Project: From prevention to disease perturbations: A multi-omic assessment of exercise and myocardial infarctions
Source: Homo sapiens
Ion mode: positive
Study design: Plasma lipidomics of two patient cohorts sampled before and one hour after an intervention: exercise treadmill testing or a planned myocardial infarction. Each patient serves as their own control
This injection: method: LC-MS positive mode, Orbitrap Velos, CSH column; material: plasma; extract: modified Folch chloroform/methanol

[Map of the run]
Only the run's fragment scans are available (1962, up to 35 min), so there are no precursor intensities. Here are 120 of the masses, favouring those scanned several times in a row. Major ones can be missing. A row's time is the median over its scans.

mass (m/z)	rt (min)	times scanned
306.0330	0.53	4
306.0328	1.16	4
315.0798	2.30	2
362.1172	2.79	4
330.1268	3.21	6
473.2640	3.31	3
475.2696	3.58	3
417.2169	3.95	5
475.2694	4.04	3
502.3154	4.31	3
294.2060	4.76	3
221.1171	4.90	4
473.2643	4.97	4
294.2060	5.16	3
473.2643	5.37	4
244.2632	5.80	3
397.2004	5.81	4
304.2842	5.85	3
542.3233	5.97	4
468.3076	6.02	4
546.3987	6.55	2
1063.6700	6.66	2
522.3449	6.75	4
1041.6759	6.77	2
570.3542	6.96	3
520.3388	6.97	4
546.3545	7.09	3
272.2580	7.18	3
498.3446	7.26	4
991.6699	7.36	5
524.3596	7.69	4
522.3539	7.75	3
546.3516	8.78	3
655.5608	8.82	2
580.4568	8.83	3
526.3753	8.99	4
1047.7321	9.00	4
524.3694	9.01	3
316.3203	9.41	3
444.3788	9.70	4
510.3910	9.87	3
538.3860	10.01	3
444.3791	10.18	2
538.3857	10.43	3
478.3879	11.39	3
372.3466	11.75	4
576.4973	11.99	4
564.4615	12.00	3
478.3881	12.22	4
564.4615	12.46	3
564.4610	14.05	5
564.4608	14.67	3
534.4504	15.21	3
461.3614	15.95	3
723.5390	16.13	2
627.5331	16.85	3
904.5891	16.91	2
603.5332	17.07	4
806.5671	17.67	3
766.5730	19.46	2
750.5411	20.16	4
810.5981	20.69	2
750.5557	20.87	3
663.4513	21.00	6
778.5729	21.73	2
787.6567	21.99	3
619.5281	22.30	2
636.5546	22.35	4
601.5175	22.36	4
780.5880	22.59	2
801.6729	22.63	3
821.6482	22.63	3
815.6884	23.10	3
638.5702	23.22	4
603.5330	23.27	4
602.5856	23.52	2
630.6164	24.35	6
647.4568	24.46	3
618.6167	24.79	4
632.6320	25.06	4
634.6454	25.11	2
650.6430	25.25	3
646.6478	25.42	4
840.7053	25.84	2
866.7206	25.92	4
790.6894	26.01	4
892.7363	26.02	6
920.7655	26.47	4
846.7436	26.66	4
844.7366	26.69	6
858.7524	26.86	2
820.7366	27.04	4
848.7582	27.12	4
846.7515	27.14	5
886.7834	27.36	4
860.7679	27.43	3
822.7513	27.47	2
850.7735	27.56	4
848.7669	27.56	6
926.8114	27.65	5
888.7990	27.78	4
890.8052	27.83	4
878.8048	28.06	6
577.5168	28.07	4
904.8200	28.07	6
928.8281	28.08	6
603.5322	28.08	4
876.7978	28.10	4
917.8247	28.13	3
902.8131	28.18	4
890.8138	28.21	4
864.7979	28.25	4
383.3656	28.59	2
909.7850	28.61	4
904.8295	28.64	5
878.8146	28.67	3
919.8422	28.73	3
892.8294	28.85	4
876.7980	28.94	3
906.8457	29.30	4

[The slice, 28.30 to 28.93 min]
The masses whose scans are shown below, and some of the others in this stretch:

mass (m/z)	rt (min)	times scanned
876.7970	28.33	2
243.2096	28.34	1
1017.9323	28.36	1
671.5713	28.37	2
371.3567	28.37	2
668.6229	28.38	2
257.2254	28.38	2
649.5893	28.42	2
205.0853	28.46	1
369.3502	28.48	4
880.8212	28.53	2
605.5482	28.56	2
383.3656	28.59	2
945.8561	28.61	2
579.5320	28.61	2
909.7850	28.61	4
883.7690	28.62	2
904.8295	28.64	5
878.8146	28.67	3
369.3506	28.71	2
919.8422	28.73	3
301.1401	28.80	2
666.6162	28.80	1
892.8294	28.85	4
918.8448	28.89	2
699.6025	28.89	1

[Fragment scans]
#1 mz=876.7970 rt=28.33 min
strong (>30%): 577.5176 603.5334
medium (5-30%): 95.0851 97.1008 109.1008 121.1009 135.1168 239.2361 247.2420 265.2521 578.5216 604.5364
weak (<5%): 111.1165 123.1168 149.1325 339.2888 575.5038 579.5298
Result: Level 3: TG 52:2 | C55H102O6 | [M+NH4]+.
Peaks:
- 603.5334: C39H71O4+
- 577.5176: C37H69O4+
- 575.5038: C37H67O4+
- 265.2521: C18H33O+
- 247.2420: C18H31+
- 239.2361: C16H31O+
- 149.1325: C11H17+
- 135.1168: C10H15+
- 123.1168: C9H15+
- 121.1009: C9H13+
- 111.1165: C8H15+
- 109.1008: C8H13+
- 97.1008: C7H13+
- 95.0851: C7H11+

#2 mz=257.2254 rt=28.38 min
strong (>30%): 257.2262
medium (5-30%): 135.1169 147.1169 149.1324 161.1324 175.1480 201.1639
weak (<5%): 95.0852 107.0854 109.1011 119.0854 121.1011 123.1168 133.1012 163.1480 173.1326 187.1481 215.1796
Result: Ion formula C19H29+; adduct and structure open.
Peaks:
- 257.2262: C19H29+ (precursor)
- 215.1796: C16H23+ (C3H6 lost)
- 201.1639: C15H21+ (C4H8 lost)
- 187.1481: C14H19+ (C5H10 lost)
- 175.1480: C13H19+ (C6H10 lost)
- 173.1326: C13H17+ (C6H12 lost)
- 163.1480: C12H19+ (C7H10 lost)
- 161.1324: C12H17+ (C7H12 lost)
- 149.1324: C11H17+
- 147.1169: C11H15+
- 135.1169: C10H15+
- 133.1012: C10H13+
- 123.1168: C9H15+
- 121.1011: C9H13+
- 119.0854: C9H11+
- 109.1011: C8H13+
- 107.0854: C8H11+
- 95.0852: C7H11+

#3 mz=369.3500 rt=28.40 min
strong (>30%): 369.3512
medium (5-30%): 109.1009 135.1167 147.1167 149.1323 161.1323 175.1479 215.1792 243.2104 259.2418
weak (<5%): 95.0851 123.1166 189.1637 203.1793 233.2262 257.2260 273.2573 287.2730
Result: Ion formula C27H45+; adduct and structure open. Likely class: Steroids and steroid derivatives.
Peaks:
- 369.3512: C27H45+ (precursor)
- 287.2730: C21H35+ (C6H10 lost)
- 273.2573: C20H33+ (C7H12 lost)
- 259.2418: C19H31+
- 257.2260: C19H29+
- 243.2104: C18H27+
- 233.2262: C17H29+
- 215.1792: C16H23+
- 203.1793: C15H23+
- 189.1637: C14H21+
- 175.1479: C13H19+
- 161.1323: C12H17+
- 149.1323: C11H17+
- 147.1167: C11H15+
- 135.1167: C10H15+
- 123.1166: C9H15+
- 109.1009: C8H13+
- 95.0851: C7H11+

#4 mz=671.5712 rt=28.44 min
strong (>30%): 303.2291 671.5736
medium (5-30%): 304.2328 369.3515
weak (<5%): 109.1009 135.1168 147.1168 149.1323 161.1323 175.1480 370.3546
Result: Tentative: CE 18:2 (C45H76O2, [M+Na]+). The chain is known only by its carbons and double bonds.
Peaks:
- 671.5736: C45H76NaO2+ (precursor)
- 369.3515: C27H45+
- 303.2291: C18H32NaO2+
- 161.1323: C12H17+

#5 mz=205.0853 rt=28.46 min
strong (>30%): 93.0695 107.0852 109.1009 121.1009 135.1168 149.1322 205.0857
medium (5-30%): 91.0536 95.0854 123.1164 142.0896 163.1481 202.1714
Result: Ion formula C12H13O3+; adduct and structure open.
Peaks:
- 205.0857: C12H13O3+ (precursor)
- 121.1009: C9H13+ (C3O3 lost)
- 107.0852: C8H11+ (C4H2O3 lost)
- 93.0695: C7H9+
- 91.0536: C7H7+

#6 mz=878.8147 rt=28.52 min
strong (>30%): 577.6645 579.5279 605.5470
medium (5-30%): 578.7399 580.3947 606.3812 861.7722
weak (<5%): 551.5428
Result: C55H108NO6+; most likely C55H104O6 as [M+NH4]+. No structure assigned.
Peaks:
- 605.5470: C39H73O4+
- 577.6645: C41H85+

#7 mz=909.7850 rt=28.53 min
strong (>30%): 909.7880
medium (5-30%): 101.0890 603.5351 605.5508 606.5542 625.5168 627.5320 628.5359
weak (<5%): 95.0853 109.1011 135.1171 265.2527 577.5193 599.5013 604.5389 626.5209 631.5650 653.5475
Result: C57H106NaO6+; most likely C57H106O6 as [M+Na]+. No structure assigned.
Peaks:
- 909.7880: C57H106NaO6+ (precursor)
- 653.5475: C41H74NaO4+
- 625.5168: C39H70NaO4+
- 605.5508: C39H73O4+
- 603.5351: C39H71O4+
- 577.5193: C37H69O4+
- 265.2527: C18H33O+
- 135.1171: C10H15+
- 109.1011: C8H13+
- 95.0853: C7H11+

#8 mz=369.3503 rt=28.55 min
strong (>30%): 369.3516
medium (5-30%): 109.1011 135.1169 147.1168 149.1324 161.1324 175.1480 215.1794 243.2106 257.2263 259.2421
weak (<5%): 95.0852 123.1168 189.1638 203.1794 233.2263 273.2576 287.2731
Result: Ion formula C27H45+; adduct and structure open. Likely class: Steroids and steroid derivatives.
Peaks:
- 369.3516: C27H45+ (precursor)
- 287.2731: C21H35+ (C6H10 lost)
- 273.2576: C20H33+ (C7H12 lost)
- 259.2421: C19H31+
- 257.2263: C19H29+
- 243.2106: C18H27+
- 233.2263: C17H29+
- 215.1794: C16H23+
- 203.1794: C15H23+
- 189.1638: C14H21+
- 175.1480: C13H19+
- 161.1324: C12H17+
- 149.1324: C11H17+
- 147.1168: C11H15+
- 135.1169: C10H15+
- 123.1168: C9H15+
- 109.1011: C8H13+
- 95.0852: C7H11+

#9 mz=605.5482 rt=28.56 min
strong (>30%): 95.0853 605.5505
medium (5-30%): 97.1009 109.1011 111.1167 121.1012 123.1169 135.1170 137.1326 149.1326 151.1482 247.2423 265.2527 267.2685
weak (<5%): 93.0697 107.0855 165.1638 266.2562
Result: Ion formula C39H73O4+; adduct and structure open.
Peaks:
- 605.5505: C39H73O4+ (precursor)
- 267.2685: C18H35O+
- 265.2527: C18H33O+
- 247.2423: C18H31+
- 165.1638: C12H21+
- 151.1482: C11H19+
- 149.1326: C11H17+
- 137.1326: C10H17+
- 135.1170: C10H15+
- 123.1169: C9H15+
- 121.1012: C9H13+
- 111.1167: C8H15+
- 109.1011: C8H13+
- 107.0855: C8H11+
- 97.1009: C7H13+
- 95.0853: C7H11+
- 93.0697: C7H9+

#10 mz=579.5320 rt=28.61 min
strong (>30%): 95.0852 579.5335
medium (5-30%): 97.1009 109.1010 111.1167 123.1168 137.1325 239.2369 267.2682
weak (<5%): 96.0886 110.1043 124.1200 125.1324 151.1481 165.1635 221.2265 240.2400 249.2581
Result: Ion formula probably C37H71O4+.
Peaks:
- 579.5335: C37H71O4+ (precursor)
- 267.2682: C18H35O+
- 249.2581: C18H33+
- 239.2369: C16H31O+
- 221.2265: C16H29+
- 165.1635: C12H21+
- 151.1481: C11H19+
- 137.1325: C10H17+
- 125.1324: C9H17+
- 123.1168: C9H15+
- 111.1167: C8H15+
- 109.1010: C8H13+
- 97.1009: C7H13+
- 95.0852: C7H11+

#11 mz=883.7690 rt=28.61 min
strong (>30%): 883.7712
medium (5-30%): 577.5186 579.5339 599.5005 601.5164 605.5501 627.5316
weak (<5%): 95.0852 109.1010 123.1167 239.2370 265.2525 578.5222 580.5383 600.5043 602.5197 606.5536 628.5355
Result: Elutes with scan 6, and the two masses fit one molecule, C55H104O6, as [M+NH4]+ there and [M+Na]+ here. The ion is then C55H104NaO6+.
Peaks:
- 883.7712: C55H104NaO6+ (precursor)
- 627.5316: C39H72NaO4+
- 605.5501: C39H73O4+
- 599.5005: C37H68NaO4+
- 577.5186: C37H69O4+
- 265.2525: C18H33O+
- 239.2370: C16H31O+
- 123.1167: C9H15+
- 109.1010: C8H13+
- 95.0852: C7H11+

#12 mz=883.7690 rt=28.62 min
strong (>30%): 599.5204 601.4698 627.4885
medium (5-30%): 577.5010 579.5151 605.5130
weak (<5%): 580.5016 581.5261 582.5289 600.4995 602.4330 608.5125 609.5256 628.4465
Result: Elutes with scan 6, and together they fit one molecule, C55H104O6, as [M+NH4]+ there and [M+Na]+ here. So this ion is probably C55H104NaO6+.

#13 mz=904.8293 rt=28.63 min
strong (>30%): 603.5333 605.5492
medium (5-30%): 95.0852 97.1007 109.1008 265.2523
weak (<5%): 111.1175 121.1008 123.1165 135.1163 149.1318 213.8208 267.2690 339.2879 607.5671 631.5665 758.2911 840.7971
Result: Elutes with scan 7, and together they fit one molecule, C57H106O6, as [M+Na]+ there and [M+NH4]+ here. Lipid: TG 54:2 (C57H106O6, [M+NH4]+).
Peaks:
- 607.5671: C39H75O4+
- 605.5492: C39H73O4+
- 603.5333: C39H71O4+
- 265.2523: C18H33O+
- 135.1163: C10H15+
- 123.1165: C9H15+
- 109.1008: C8H13+
- 97.1007: C7H13+
- 95.0852: C7H11+

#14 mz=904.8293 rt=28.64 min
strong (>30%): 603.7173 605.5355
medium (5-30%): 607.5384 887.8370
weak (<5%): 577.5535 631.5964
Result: Appears at about the same time as scan 7, and together they fit one molecule, C57H106O6, as [M+Na]+ there and [M+NH4]+ here. That would make the ion C57H110NO6+.
Peaks:
- 605.5355: C38H71NO4+•

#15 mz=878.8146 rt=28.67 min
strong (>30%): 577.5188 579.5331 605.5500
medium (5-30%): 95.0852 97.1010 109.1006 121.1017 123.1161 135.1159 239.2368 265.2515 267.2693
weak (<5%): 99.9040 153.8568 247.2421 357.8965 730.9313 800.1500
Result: triacylglycerol; TG 52:1; C55H104O6; [M+NH4]+.
Peaks:
- 605.5500: C39H73O4+
- 579.5331: C37H71O4+
- 577.5188: C37H69O4+
- 265.2515: C18H33O+
- 247.2421: C18H31+
- 239.2368: C16H31O+
- 135.1159: C10H15+
- 123.1161: C9H15+
- 121.1017: C9H13+
- 109.1006: C8H13+
- 97.1010: C7H13+
- 95.0852: C7H11+

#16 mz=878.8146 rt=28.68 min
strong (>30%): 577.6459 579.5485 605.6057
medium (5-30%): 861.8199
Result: Ion formula probably C55H108NO6+.

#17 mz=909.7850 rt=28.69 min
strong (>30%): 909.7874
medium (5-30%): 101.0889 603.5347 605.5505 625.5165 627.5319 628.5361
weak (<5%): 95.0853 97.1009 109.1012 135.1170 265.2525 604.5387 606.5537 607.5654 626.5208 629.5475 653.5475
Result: Elutes with scan 13, and together they fit one molecule, C57H106O6, as [M+NH4]+ there and [M+Na]+ here. So this ion is probably C57H106NaO6+.
Peaks:
- 909.7874: C57H106NaO6+ (precursor)
- 653.5475: C41H74NaO4+
- 625.5165: C39H70NaO4+
- 605.5505: C39H73O4+
- 603.5347: C39H71O4+
- 265.2525: C18H33O+
- 135.1170: C10H15+
- 109.1012: C8H13+
- 97.1009: C7H13+
- 95.0853: C7H11+

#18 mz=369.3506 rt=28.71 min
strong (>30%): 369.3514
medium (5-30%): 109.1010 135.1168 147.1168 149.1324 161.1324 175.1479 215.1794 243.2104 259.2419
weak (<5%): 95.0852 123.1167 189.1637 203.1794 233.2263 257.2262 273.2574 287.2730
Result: Ion formula C27H45+; adduct and structure open.
Peaks:
- 369.3514: C27H45+ (precursor)
- 287.2730: C21H35+ (C6H10 lost)
- 273.2574: C20H33+ (C7H12 lost)
- 259.2419: C19H31+
- 257.2262: C19H29+
- 243.2104: C18H27+
- 233.2263: C17H29+
- 215.1794: C16H23+
- 203.1794: C15H23+
- 189.1637: C14H21+
- 175.1479: C13H19+
- 161.1324: C12H17+
- 149.1324: C11H17+
- 147.1168: C11H15+
- 135.1168: C10H15+
- 123.1167: C9H15+
- 109.1010: C8H13+
- 95.0852: C7H11+

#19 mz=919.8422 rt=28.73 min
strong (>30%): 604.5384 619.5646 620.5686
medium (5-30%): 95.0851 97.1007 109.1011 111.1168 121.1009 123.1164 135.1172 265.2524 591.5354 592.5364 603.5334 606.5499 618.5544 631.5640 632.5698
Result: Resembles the [M+NH4]+ spectrum of TG 53:2 (m/z 890.8171); the precursor differs by +CH3N. (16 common, 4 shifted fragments) That gives C57H107NO6 ([M+NH4]+). The scaffold is a hypothesis.
Peaks:
- 619.5646: C40H75O4+
- 603.5334: C39H71O4+
- 591.5354: C38H71O4+
- 265.2524: C18H33O+
- 135.1172: C10H15+
- 123.1164: C9H15+
- 121.1009: C9H13+
- 111.1168: C8H15+
- 109.1011: C8H13+
- 97.1007: C7H13+
- 95.0851: C7H11+

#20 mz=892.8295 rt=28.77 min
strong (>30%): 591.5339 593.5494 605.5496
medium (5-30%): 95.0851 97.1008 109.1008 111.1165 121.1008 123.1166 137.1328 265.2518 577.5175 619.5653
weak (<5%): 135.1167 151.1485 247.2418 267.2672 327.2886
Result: Lipid: TG 53:1 (C56H106O6, [M+NH4]+).
Peaks:
- 619.5653: C40H75O4+
- 605.5496: C39H73O4+
- 593.5494: C38H73O4+
- 591.5339: C38H71O4+
- 577.5175: C37H69O4+
- 327.2886: C20H39O3+
- 267.2672: C18H35O+
- 265.2518: C18H33O+
- 247.2418: C18H31+
- 137.1328: C10H17+
- 135.1167: C10H15+
- 123.1166: C9H15+
- 121.1008: C9H13+
- 111.1165: C8H15+
- 109.1008: C8H13+
- 97.1008: C7H13+
- 95.0851: C7H11+

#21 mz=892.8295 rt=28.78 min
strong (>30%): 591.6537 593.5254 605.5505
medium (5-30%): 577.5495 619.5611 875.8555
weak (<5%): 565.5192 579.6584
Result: triacylglycerol; TG 53:1; C56H106O6; [M+NH4]+.
Peaks:
- 605.5505: C39H73O4+

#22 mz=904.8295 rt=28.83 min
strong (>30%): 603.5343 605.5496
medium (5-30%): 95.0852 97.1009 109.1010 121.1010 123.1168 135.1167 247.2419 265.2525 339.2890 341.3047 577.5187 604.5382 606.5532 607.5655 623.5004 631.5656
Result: This mass peaks at the same time as that of scan 7, and the two masses fit one molecule, C57H106O6, as [M+Na]+ there and [M+NH4]+ here. Level 3: TG 54:2 | C57H106O6 | [M+NH4]+.
Peaks:
- 631.5656: C41H75O4+
- 607.5655: C39H75O4+
- 605.5496: C39H73O4+
- 603.5343: C39H71O4+
- 577.5187: C37H69O4+
- 341.3047: C21H41O3+
- 339.2890: C21H39O3+
- 265.2525: C18H33O+
- 247.2419: C18H31+
- 135.1167: C10H15+
- 123.1168: C9H15+
- 121.1010: C9H13+
- 109.1010: C8H13+
- 97.1009: C7H13+
- 95.0852: C7H11+

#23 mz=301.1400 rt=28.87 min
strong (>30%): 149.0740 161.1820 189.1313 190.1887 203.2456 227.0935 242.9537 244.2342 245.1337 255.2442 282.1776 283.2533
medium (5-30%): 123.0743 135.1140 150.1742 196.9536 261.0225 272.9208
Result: Ion formula probably C16H22NaO4+. A better scan would help confirm this. Much of the strong signal is not assigned to this ion.

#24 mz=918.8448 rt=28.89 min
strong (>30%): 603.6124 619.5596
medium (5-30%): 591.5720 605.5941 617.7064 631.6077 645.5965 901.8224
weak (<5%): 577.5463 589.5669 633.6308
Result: Ion formula probably C58H112NO6+.

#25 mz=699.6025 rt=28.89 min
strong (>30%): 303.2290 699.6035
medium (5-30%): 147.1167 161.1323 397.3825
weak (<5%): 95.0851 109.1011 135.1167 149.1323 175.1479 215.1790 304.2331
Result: Likely SE 29:1/18:2, CCCCCC=CCC=CCCCCCCCC(=O)OC1CCC2(C)C(=CCC3C2CCC2(C)C(C(C)CCC(CC)C(C)C)CCC32)C1 or a close isomer (C47H80O2, [M+Na]+). Likely class: Steroids and steroid derivatives.
Peaks:
- 699.6035: C47H80NaO2+ (precursor)
- 397.3825: C29H49+
- 303.2290: C18H32NaO2+
- 161.1323: C12H17+
- 147.1167: C11H15+

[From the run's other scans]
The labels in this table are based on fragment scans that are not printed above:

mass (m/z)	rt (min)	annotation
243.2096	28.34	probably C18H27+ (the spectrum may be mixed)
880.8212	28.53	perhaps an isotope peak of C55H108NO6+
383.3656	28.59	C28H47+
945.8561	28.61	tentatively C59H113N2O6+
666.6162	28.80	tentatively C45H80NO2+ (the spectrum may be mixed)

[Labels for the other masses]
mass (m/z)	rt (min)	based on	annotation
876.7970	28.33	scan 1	TG 52:2, C55H102O6 [M+NH4]+
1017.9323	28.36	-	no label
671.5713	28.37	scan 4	tentatively CE 18:2 or an isomer, C45H76O2 [M+Na]+
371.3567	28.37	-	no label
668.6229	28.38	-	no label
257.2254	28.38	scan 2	C19H29+
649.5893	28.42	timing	probably [M+H]+ of the molecule that gives 671.5713 (tentatively CE 18:2 or an isomer)
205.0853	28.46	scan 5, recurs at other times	C12H13O3+ (perhaps background, or a peak's tail)
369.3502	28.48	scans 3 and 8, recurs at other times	C27H45+ (perhaps background, or a peak's tail)
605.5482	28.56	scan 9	C39H73O4+
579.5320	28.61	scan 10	tentatively C37H71O4+
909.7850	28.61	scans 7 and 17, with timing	probably [M+Na]+ of the molecule that gives 904.8295 (TG 54:2)
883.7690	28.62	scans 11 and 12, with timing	probably [M+Na]+ of the molecule that gives 878.8146 (TG 52:1)
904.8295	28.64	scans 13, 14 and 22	TG 54:2, C57H106O6 [M+NH4]+
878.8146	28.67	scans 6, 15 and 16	TG 52:1, C55H104O6 [M+NH4]+
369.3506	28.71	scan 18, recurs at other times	C27H45+ (perhaps background, or a peak's tail)
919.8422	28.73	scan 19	probably C57H107NO6 [M+NH4]+
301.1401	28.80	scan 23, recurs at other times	tentatively C16H22NaO4+ (the spectrum may be mixed) (perhaps background, or a peak's tail)
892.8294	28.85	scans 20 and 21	TG 53:1, C56H106O6 [M+NH4]+
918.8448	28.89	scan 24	tentatively C58H112NO6+
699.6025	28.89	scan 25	likely SE 29:1/18:2 or an isomer, C47H80O2 [M+Na]+

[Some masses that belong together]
- At 28.37 min, 2 masses probably come from one molecule, tentatively CE 18:2 or an isomer (C45H76O2): 671.5713 [M+Na]+ and 649.5893 [M+H]+.
- At 28.64 min, 2 masses probably come from one molecule, TG 54:2 (C57H106O6): 904.8295 [M+NH4]+ and 909.7850 [M+Na]+.
- At 28.67 min, 2 masses probably come from one molecule, TG 52:1 (C55H104O6): 878.8146 [M+NH4]+ and 883.7690 [M+Na]+.